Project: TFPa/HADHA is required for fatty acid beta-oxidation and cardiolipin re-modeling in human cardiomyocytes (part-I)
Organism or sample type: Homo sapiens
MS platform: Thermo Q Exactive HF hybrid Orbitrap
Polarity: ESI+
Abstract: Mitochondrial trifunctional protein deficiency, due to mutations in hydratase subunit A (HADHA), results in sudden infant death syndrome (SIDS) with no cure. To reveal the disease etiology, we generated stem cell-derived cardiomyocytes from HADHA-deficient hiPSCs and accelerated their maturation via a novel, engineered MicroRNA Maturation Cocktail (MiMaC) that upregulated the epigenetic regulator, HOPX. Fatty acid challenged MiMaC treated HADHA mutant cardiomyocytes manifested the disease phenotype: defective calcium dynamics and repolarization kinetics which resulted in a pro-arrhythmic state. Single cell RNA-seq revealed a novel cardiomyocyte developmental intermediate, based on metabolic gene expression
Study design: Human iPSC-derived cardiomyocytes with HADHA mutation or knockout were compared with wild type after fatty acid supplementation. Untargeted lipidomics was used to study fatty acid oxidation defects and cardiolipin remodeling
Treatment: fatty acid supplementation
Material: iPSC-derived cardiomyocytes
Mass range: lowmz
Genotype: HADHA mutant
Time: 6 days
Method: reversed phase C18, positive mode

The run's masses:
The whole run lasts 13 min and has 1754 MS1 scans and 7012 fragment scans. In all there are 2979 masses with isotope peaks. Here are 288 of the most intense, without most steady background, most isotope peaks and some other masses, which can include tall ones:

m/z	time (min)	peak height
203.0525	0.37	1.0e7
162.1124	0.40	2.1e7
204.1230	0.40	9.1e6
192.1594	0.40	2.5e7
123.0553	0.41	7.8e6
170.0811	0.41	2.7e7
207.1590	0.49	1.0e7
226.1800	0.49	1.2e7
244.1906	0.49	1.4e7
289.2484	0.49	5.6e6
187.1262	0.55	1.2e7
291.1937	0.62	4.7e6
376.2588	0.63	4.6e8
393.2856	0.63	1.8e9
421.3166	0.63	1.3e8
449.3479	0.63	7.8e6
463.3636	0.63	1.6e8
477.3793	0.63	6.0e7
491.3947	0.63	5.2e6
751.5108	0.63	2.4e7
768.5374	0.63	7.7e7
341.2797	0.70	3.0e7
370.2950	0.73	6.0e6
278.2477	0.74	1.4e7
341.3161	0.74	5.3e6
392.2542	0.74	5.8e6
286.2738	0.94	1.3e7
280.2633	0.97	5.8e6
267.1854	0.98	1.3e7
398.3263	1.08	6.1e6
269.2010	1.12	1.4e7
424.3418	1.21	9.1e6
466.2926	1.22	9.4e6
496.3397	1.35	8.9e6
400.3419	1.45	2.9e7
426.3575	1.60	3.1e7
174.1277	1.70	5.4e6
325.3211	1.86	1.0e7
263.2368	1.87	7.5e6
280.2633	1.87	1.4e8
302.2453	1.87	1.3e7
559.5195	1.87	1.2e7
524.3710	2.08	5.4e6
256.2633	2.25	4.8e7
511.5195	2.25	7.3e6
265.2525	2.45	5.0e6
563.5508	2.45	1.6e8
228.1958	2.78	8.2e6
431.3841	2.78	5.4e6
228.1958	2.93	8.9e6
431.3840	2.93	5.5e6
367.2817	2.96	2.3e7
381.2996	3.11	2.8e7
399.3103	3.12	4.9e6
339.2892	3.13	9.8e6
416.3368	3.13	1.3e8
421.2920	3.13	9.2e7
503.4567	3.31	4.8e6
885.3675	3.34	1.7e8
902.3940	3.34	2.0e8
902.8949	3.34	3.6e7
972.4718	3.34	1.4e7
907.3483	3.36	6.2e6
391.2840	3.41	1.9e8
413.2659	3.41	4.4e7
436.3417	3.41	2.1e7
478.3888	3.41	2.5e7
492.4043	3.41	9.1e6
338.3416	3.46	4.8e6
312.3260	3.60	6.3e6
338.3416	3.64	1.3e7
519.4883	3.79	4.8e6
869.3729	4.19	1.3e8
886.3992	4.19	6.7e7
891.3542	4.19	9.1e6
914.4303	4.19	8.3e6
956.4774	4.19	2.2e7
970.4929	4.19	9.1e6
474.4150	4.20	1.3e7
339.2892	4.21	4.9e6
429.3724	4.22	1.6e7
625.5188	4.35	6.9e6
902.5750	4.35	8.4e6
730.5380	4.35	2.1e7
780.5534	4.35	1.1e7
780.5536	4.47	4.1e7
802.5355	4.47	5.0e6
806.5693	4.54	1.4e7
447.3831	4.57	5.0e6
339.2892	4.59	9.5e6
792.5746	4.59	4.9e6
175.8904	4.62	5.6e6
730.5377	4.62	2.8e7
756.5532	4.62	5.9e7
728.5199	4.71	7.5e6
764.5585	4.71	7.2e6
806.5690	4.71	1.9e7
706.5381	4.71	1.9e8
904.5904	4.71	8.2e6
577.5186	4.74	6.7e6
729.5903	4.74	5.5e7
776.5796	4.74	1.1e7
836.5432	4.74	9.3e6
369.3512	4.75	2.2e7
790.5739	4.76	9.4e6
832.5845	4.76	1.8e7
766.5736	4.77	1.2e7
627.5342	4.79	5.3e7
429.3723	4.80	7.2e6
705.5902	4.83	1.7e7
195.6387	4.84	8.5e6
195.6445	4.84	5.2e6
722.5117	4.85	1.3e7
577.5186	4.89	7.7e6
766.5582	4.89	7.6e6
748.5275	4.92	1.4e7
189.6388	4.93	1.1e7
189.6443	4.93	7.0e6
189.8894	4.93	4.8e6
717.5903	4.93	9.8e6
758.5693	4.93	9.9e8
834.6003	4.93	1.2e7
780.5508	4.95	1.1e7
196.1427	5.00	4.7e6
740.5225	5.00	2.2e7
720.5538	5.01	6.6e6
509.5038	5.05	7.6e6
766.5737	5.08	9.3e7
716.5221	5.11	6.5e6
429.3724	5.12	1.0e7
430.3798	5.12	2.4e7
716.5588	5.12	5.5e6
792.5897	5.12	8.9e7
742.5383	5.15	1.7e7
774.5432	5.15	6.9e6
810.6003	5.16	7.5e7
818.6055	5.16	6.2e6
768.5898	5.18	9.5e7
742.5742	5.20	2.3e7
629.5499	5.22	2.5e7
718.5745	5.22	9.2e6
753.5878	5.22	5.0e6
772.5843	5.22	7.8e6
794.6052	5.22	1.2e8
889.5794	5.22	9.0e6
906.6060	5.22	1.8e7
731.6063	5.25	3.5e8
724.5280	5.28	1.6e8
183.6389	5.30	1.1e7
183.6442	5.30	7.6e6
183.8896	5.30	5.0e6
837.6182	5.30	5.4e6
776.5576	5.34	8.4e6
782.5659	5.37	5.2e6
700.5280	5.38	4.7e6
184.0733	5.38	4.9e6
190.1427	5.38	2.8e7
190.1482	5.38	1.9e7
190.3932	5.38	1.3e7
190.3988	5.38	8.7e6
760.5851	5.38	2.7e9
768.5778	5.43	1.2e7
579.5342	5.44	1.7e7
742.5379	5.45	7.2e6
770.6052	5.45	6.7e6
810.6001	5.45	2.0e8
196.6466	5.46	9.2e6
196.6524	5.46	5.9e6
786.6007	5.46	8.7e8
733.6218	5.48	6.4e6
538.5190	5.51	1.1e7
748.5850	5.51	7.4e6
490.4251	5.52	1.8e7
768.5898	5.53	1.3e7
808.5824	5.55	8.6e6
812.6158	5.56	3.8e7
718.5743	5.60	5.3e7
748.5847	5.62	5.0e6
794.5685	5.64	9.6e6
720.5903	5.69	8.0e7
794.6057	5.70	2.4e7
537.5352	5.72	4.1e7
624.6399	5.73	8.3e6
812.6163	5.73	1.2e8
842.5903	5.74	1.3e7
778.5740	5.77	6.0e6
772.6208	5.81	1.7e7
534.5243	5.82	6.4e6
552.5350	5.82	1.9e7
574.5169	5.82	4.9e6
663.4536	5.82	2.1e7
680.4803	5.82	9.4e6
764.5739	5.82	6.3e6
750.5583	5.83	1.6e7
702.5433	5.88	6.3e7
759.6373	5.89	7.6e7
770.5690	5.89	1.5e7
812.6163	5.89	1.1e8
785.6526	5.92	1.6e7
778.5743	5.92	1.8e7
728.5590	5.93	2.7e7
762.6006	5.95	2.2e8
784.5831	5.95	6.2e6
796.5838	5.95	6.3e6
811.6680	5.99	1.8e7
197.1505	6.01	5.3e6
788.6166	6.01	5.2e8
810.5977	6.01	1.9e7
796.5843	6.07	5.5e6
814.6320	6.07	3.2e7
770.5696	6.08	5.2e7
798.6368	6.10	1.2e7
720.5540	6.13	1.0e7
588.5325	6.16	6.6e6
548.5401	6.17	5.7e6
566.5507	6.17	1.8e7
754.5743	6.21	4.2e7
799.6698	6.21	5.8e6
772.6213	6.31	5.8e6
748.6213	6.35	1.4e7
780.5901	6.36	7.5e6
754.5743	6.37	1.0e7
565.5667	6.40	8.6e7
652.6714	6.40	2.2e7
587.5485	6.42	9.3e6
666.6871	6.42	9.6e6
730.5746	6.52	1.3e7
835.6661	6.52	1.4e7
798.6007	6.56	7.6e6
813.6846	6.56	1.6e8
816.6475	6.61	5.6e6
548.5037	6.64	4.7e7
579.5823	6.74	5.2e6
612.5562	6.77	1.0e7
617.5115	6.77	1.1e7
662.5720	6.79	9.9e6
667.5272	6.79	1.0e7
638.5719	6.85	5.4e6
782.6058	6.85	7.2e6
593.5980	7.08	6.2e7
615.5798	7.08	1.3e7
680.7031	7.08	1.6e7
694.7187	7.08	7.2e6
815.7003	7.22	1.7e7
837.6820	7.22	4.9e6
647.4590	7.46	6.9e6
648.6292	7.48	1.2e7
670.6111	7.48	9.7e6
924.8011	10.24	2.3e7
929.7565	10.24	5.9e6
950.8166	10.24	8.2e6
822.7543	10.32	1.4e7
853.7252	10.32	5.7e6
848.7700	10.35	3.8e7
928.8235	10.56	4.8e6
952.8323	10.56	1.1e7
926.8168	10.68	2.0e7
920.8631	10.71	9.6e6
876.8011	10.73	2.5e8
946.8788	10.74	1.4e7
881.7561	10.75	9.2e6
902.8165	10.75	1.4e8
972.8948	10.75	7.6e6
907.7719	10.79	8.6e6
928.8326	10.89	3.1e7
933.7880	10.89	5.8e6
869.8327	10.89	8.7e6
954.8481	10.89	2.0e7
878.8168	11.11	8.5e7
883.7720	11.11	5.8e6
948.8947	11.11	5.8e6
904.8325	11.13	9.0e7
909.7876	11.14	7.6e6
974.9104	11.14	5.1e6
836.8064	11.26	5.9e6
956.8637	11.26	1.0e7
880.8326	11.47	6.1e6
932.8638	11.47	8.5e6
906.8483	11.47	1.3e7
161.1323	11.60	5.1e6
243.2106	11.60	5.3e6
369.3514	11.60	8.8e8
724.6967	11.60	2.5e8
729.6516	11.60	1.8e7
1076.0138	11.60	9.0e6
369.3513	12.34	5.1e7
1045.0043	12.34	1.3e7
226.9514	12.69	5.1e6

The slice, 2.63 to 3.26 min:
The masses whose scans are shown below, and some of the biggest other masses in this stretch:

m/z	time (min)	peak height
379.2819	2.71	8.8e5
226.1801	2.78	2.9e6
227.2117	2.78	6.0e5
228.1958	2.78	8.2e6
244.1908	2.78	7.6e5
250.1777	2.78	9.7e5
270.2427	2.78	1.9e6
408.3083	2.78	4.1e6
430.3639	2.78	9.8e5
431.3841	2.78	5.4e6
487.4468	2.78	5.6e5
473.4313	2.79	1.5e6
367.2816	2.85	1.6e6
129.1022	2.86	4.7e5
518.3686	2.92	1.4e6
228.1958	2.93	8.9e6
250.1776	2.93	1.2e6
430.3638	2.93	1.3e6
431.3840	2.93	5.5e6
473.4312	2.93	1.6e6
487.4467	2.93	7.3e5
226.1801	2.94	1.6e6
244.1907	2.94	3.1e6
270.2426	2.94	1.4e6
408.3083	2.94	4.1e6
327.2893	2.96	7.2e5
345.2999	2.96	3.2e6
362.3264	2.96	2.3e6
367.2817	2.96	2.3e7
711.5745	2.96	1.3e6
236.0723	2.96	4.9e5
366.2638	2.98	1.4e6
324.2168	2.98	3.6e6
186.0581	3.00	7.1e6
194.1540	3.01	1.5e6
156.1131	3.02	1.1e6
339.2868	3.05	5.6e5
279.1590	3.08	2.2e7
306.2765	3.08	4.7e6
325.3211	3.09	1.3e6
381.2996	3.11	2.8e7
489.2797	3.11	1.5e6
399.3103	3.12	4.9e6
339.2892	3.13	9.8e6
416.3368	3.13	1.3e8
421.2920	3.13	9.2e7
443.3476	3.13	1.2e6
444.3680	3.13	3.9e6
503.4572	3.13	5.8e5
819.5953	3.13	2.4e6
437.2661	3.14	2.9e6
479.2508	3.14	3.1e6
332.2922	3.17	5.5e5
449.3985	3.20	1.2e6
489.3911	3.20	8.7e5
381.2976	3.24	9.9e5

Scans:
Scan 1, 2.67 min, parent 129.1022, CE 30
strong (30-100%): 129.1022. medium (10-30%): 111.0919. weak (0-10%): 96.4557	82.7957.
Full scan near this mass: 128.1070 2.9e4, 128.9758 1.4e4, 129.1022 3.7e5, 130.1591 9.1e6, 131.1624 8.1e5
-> Likely formula C6H12N2O ([M+H]+, ion C6H13N2O+). A better scan would help confirm this. Confidence 0.77.
Fragment ions:
- 129.1022 = C6H13N2O+ (precursor)
- 111.0919 = C6H11N2+ (loss of H2O)
Chance of each structure for C6H12N2O [M+H]+:
- N-(3,4,5,6-tetrahydro-2H-azepin-7-yl)hydroxylamine, ONC1=NCCCCC1 (20%)
- N-(4-methyl-2,3,4,5-tetrahydropyridin-6-yl)hydroxylamine, CC1CCN=C(NO)C1 (3%)
- something else (77%)

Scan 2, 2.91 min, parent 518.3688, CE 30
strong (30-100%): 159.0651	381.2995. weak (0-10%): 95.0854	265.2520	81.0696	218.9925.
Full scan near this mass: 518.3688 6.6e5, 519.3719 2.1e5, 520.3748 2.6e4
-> The ion is C27H52NO8+. Confidence 1.00.
Fragment ions:
- 381.2995 = C23H41O4+
- 265.2520 = C18H33O+
- 159.0651 = C7H11O4+
- 95.0854 = C7H11+

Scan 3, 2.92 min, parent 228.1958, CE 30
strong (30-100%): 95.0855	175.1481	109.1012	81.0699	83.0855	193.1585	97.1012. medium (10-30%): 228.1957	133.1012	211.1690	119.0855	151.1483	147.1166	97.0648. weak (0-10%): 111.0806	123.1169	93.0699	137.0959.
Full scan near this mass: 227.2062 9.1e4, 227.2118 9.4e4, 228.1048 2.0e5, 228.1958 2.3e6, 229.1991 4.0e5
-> The ion is C13H26NO2+. Confidence 1.00. Class: Fatty Acyls.
Fragment ions:
- 228.1957 = C13H26NO2+ (precursor)
- 211.1690 = C13H23O2+ (loss of NH3)
- 193.1585 = C13H21O+ (loss of H2O + NH3)
- 175.1481 = C13H19+ (loss of 2 H2O + NH3)
- 151.1483 = C11H19+ (loss of C2H7NO2)
- 147.1166 = C11H15+
- 133.1012 = C10H13+
- 123.1169 = C9H15+
- 119.0855 = C9H11+
- 111.0806 = C7H11O+
- 109.1012 = C8H13+
- 97.1012 = C7H13+
- 97.0648 = C6H9O+
- 95.0855 = C7H11+
- 93.0699 = C7H9+
- 83.0855 = C6H11+
- 81.0699 = C6H9+

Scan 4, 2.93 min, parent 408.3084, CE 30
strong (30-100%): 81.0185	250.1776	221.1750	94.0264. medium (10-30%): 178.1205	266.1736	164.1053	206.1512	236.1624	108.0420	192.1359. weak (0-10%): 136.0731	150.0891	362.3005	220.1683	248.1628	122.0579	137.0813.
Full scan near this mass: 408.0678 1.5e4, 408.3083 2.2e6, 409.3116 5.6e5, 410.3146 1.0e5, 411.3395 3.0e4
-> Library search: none. Candidate ion formulas, none certain: C22H43NNaO4+ 0.14.

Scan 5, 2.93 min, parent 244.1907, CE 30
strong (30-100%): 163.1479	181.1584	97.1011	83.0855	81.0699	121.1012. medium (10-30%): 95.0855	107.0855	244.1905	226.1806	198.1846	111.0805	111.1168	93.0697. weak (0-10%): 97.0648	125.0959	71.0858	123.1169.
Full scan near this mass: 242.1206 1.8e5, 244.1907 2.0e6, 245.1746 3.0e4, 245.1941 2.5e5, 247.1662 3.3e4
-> The ion is C13H26NO3+. Confidence 1.00.
Fragment ions:
- 244.1905 = C13H26NO3+ (precursor)
- 226.1806 = C13H24NO2+ (loss of H2O)
- 198.1846 = C12H24NO+ (loss of CH2O2)
- 181.1584 = C12H21O+ (loss of CH5NO2)
- 163.1479 = C12H19+
- 125.0959 = C8H13O+
- 123.1169 = C9H15+
- 121.1012 = C9H13+
- 111.1168 = C8H15+
- 111.0805 = C7H11O+
- 107.0855 = C8H11+
- 97.1011 = C7H13+
- 97.0648 = C6H9O+
- 95.0855 = C7H11+
- 93.0697 = C7H9+
- 83.0855 = C6H11+
- 81.0699 = C6H9+
- 71.0858 = C5H11+

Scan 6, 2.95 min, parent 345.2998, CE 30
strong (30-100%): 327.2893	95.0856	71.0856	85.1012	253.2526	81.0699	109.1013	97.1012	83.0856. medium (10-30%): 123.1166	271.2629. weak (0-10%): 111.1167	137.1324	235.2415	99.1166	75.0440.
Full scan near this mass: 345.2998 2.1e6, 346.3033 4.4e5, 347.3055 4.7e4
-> Probably MG 17:0, C20H40O4, as [M+H]+. Confidence 0.76.
Fragment ions:
- 327.2893 = C20H39O3+ (loss of H2O)
- 271.2629 = C17H35O2+ (loss of C3H6O2)
- 253.2526 = C17H33O+ (loss of C3H8O3)
- 235.2415 = C17H31+
- 137.1324 = C10H17+
- 123.1166 = C9H15+
- 111.1167 = C8H15+
- 109.1013 = C8H13+
- 99.1166 = C7H15+
- 97.1012 = C7H13+
- 95.0856 = C7H11+
- 85.1012 = C6H13+
- 83.0856 = C6H11+
- 81.0699 = C6H9+
- 71.0856 = C5H11+

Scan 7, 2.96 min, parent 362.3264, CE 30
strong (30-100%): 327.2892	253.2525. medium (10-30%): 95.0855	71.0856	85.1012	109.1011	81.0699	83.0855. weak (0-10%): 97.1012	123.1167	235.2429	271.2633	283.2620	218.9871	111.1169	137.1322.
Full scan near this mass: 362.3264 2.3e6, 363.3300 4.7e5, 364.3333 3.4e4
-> Elutes with scan 6, and together they fit one molecule, C20H40O4, as [M+H]+ there and [M+NH4]+ here. Level 3: C20H40O4 | [M+NH4]+ | MG 17:0 or isomer. The spectrum gives chain length, not branching or attachment site.
Fragment ions:
- 327.2892 = C20H39O3+ (loss of H2O + NH3)
- 123.1167 = C9H15+
- 95.0855 = C7H11+
- 85.1012 = C6H13+
- 83.0855 = C6H11+
- 81.0699 = C6H9+
- 71.0856 = C5H11+

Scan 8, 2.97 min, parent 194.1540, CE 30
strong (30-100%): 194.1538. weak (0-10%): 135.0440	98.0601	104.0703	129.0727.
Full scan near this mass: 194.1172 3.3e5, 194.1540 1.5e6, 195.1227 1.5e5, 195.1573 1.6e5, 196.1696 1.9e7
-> The ion is C12H20NO+. May be an in-source fragment.

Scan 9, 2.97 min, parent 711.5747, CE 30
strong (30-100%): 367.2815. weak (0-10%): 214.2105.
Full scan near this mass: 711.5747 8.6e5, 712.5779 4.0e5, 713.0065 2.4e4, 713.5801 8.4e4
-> Comes out with scan 6, and together they fit one molecule, C20H40O4, as [M+H]+ there and [2M+Na]+ here. Probably MG 17:0, C20H40O4, as [2M+Na]+. Another ion of the same compound would help confirm this. Confidence 0.82.
Fragment ions:
- 367.2815 = C20H40NaO4+

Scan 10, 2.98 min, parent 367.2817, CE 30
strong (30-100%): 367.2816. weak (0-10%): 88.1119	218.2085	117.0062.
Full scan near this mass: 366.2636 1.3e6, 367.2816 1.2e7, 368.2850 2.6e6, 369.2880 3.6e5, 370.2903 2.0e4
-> Comes out with scan 6, and the two masses fit one molecule, C20H40O4, as [M+H]+ there and [M+Na]+ here. So this ion is probably C20H40NaO4+.

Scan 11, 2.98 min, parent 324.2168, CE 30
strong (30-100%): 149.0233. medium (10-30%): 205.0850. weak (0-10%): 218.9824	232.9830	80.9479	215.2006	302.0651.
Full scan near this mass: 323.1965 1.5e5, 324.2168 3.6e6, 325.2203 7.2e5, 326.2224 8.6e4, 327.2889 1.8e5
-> Likely formula C18H26O4 ([M+NH4]+, ion C18H30NO4+). Confidence 0.97. Class: Benzene and substituted derivatives.
Fragment ions:
- 149.0233 = C8H5O3+
Chance of each structure for C18H26O4 [M+NH4]+:
- 1-O-butyl 2-O-hexyl benzene-1,2-dicarboxylate, CCCCCCOC(=O)c1ccccc1C(=O)OCCCC (12%)
- something else (88%)

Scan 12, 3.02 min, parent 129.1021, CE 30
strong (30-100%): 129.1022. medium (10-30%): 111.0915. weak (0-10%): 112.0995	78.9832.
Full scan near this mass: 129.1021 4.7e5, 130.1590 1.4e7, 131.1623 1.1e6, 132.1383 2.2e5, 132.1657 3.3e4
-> The ion is C6H13N2O+. Confidence 0.99.
Fragment ions:
- 129.1022 = C6H13N2O+ (precursor)
- 111.0915 = C6H11N2+ (loss of H2O)

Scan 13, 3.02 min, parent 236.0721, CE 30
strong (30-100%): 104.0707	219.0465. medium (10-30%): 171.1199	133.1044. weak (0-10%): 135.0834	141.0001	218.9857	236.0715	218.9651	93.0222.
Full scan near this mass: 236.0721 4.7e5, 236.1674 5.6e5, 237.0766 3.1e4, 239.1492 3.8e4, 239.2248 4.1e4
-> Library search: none. No confident formula. Losses from the precursor: NH3 to 219.0465. The spectrum may be mixed.

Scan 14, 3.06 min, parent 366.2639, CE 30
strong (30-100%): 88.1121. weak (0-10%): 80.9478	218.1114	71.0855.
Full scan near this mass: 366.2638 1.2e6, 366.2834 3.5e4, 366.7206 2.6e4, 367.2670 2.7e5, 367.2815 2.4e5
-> Ion formula probably C21H36NO4+. Confidence 0.74.
Fragment ions:
- 88.1121 = C5H14N+

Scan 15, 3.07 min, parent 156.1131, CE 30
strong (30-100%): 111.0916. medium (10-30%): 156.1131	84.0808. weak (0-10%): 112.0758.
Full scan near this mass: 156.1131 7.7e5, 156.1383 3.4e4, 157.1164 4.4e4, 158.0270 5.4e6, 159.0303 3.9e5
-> Likely formula C7H13N3O ([M+H]+, ion C7H14N3O+). Confidence 0.71. Class: Carboxylic acids and derivatives.
Fragment ions:
- 156.1131 = C7H14N3O+ (precursor)
- 112.0758 = C6H10NO+ (loss of CH4N2)
- 111.0916 = C6H11N2+ (loss of CH3NO)
- 84.0808 = C5H10N+ (loss of C2H4N2O)

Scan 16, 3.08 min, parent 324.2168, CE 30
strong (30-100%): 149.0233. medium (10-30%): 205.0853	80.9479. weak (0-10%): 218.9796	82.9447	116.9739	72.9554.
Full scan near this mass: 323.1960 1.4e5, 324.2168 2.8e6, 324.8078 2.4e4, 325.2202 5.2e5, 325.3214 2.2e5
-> Likely formula C18H26O4 ([M+NH4]+, ion C18H30NO4+). Confidence 0.97.
Fragment ions:
- 149.0233 = C8H5O3+
Chance of each structure for C18H26O4 [M+NH4]+:
- 1-O-butyl 2-O-hexyl benzene-1,2-dicarboxylate, CCCCCCOC(=O)c1ccccc1C(=O)OCCCC (12%)
- something else (88%)

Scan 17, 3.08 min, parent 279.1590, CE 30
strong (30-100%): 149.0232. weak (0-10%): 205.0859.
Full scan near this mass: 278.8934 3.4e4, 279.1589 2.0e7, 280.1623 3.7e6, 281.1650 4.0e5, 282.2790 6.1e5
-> [M+H]+ of C16H22O4; a weak lead is Dibutyl phthalate, CCCCOC(=O)c1ccccc1C(=O)OCCCC or something close to it. Confidence 0.57. Class: Benzene and substituted derivatives.
Fragment ions:
- 149.0232 = C8H5O3+
Chance of each structure for C16H22O4 [M+H]+:
- Dibutyl phthalate, CCCCOC(=O)c1ccccc1C(=O)OCCCC (44%)
- Diisobutyl phthalate, CC(C)COC(=O)c1ccccc1C(=O)OCC(C)C (5%)
- Octyl hydrogen phthalate, CCCCCCCCOC(=O)c1ccccc1C(=O)O (4%)
- something else (47%)

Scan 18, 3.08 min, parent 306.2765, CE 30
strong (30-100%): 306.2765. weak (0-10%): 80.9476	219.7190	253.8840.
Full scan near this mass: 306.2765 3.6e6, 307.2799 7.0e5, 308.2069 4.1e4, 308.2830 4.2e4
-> The ion is C18H37NNaO+. Another ion of the same compound would help confirm this.

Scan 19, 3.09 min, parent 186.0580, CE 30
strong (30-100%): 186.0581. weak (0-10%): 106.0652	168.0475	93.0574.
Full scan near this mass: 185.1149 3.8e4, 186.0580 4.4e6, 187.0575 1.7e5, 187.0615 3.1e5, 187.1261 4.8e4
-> Ion formula probably C8H12NO2S+. The call may need more than this one scan. Confidence 0.68.
Fragment ions:
- 186.0581 = C8H12NO2S+ (precursor)
- 168.0475 = C8H10NOS+ (loss of H2O)
- 106.0652 = C7H8N+ (loss of CH4O2S)
- 93.0574 = C6H7N+•

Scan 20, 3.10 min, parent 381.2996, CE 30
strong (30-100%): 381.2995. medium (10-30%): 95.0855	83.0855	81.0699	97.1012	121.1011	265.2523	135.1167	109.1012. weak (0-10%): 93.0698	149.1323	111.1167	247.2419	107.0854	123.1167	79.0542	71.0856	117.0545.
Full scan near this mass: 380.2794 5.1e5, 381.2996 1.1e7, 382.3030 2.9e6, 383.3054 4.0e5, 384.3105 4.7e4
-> The ion is C23H41O4+. Confidence 1.00. Class: Glycerolipids.
Fragment ions:
- 381.2995 = C23H41O4+ (precursor)
- 265.2523 = C18H33O+
- 247.2419 = C18H31+
- 149.1323 = C11H17+
- 135.1167 = C10H15+
- 123.1167 = C9H15+
- 121.1011 = C9H13+
- 117.0545 = C5H9O3+
- 111.1167 = C8H15+
- 109.1012 = C8H13+
- 107.0854 = C8H11+
- 97.1012 = C7H13+
- 95.0855 = C7H11+
- 93.0698 = C7H9+
- 83.0855 = C6H11+
- 81.0699 = C6H9+
- 79.0542 = C6H7+
- 71.0856 = C5H11+

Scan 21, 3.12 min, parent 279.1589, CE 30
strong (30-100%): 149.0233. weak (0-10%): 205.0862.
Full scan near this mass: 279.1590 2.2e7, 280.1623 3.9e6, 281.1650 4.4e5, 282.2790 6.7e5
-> Likely formula C16H22O4 ([M+H]+, ion C16H23O4+). Confidence 0.77.
Fragment ions:
- 149.0233 = C8H5O3+

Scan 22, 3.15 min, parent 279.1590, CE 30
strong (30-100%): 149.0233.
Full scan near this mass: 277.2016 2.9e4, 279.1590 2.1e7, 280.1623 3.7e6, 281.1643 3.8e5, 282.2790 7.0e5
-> Likely formula C16H22O4 ([M+H]+, ion C16H23O4+). Confidence 0.77.
Fragment ions:
- 149.0233 = C8H5O3+
Chance of each structure for C16H22O4 [M+H]+:
- Dibutyl phthalate, CCCCOC(=O)c1ccccc1C(=O)OCCCC (44%)
- Diisobutyl phthalate, CC(C)COC(=O)c1ccccc1C(=O)OCC(C)C (11%)
- Octyl hydrogen phthalate, CCCCCCCCOC(=O)c1ccccc1C(=O)O (7%)
- something else (38%)

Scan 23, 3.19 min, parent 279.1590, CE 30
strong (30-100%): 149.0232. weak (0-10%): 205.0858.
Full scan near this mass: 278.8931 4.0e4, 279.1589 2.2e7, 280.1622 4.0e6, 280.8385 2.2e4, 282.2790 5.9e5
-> [M+H]+ of C16H22O4; a weak lead is Dibutyl phthalate, CCCCOC(=O)c1ccccc1C(=O)OCCCC or something close to it. Confidence 0.57.
Fragment ions:
- 149.0232 = C8H5O3+
Chance of each structure for C16H22O4 [M+H]+:
- Dibutyl phthalate, CCCCOC(=O)c1ccccc1C(=O)OCCCC (44%)
- Diisobutyl phthalate, CC(C)COC(=O)c1ccccc1C(=O)OCC(C)C (5%)
- Octyl hydrogen phthalate, CCCCCCCCOC(=O)c1ccccc1C(=O)O (4%)
- Butyl isobutyl phthalate, CCCCOC(=O)c1ccccc1C(=O)OCC(C)C (3%)
- something else (44%)

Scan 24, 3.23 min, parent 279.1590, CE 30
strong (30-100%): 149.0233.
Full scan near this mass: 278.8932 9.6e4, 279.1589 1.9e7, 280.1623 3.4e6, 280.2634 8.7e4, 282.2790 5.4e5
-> [M+H]+ of C16H22O4; a weak lead is Dibutyl phthalate, CCCCOC(=O)c1ccccc1C(=O)OCCCC or something close to it. Confidence 0.57. Class: Benzene and substituted derivatives.
Fragment ions:
- 149.0233 = C8H5O3+
Chance of each structure for C16H22O4 [M+H]+:
- Dibutyl phthalate, CCCCOC(=O)c1ccccc1C(=O)OCCCC (44%)
- Diisobutyl phthalate, CC(C)COC(=O)c1ccccc1C(=O)OCC(C)C (6%)
- Octyl hydrogen phthalate, CCCCCCCCOC(=O)c1ccccc1C(=O)O (5%)
- something else (45%)

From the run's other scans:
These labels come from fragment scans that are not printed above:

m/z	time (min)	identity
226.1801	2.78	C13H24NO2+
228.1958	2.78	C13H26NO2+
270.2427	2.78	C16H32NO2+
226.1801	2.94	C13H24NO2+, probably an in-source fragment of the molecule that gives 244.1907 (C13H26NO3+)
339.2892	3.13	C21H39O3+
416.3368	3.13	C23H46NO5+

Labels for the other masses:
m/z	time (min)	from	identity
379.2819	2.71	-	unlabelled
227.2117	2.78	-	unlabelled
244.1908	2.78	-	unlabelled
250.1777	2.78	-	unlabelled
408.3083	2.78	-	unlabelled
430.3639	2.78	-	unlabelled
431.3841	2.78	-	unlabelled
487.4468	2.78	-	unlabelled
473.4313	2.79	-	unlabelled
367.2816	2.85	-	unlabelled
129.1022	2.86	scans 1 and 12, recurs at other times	probably C6H12N2O [M+H]+ (perhaps background, or a peak's tail)
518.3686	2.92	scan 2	C27H52NO8+
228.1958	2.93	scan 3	C13H26NO2+
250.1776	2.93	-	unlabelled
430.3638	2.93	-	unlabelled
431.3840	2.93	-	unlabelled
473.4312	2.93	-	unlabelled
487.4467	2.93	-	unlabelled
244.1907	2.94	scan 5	C13H26NO3+
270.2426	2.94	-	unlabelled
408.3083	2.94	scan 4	unlabelled
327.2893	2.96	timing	probably [M+H-H2O]+ of the molecule that gives 345.2999 (likely MG 17:0)
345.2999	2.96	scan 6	likely MG 17:0, C20H40O4 [M+H]+
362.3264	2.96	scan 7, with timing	probably [M+NH4]+ of the molecule that gives 345.2999 (likely MG 17:0)
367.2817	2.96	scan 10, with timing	probably [M+Na]+ of the molecule that gives 345.2999 (likely MG 17:0)
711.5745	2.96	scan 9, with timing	probably [2M+Na]+ of the molecule that gives 345.2999 (likely MG 17:0)
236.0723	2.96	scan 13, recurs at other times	unlabelled (perhaps background, or a peak's tail)
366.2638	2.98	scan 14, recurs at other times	tentatively C21H36NO4+ (perhaps background, or a peak's tail)
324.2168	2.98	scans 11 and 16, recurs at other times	probably C18H26O4 [M+NH4]+ (perhaps background, or a peak's tail)
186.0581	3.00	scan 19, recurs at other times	tentatively C8H12NO2S+ (perhaps background, or a peak's tail)
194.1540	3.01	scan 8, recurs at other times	probably C12H20NO+ (perhaps background, or a peak's tail)
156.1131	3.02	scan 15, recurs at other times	probably C7H13N3O [M+H]+ (perhaps background, or a peak's tail)
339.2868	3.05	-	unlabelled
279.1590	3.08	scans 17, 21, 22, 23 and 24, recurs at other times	tentatively Dibutyl phthalate or an isomer, C16H22O4 [M+H]+, usually a lab contaminant (perhaps background, or a peak's tail)
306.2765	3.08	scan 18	probably C18H37NNaO+
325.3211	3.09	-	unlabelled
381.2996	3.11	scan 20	C23H41O4+
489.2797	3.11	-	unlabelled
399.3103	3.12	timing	probably [M+H]+ of the molecule that gives 416.3368 (C23H42O5)
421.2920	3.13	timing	probably [M+Na]+ of the molecule that gives 416.3368 (C23H42O5)
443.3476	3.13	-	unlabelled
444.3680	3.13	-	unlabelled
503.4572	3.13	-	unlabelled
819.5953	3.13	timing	probably [2M+Na]+ of the molecule that gives 416.3368 (C23H42O5)
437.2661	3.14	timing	probably [M+K]+ of the molecule that gives 416.3368 (C23H42O5)
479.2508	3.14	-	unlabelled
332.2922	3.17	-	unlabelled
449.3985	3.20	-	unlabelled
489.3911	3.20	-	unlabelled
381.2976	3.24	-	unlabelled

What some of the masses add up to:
- At 2.96 min, 5 masses probably come from one molecule, likely MG 17:0 (C20H40O4): 345.2999 [M+H]+, 367.2817 [M+Na]+, 362.3264 [M+NH4]+, 327.2893 [M+H-H2O]+ and 711.5745 [2M+Na]+.
- At 3.13 min, 5 masses probably come from one molecule, C23H42O5: 416.3368 [M+NH4]+, 399.3103 [M+H]+, 421.2920 [M+Na]+, 437.2661 [M+K]+ and 819.5953 [2M+Na]+.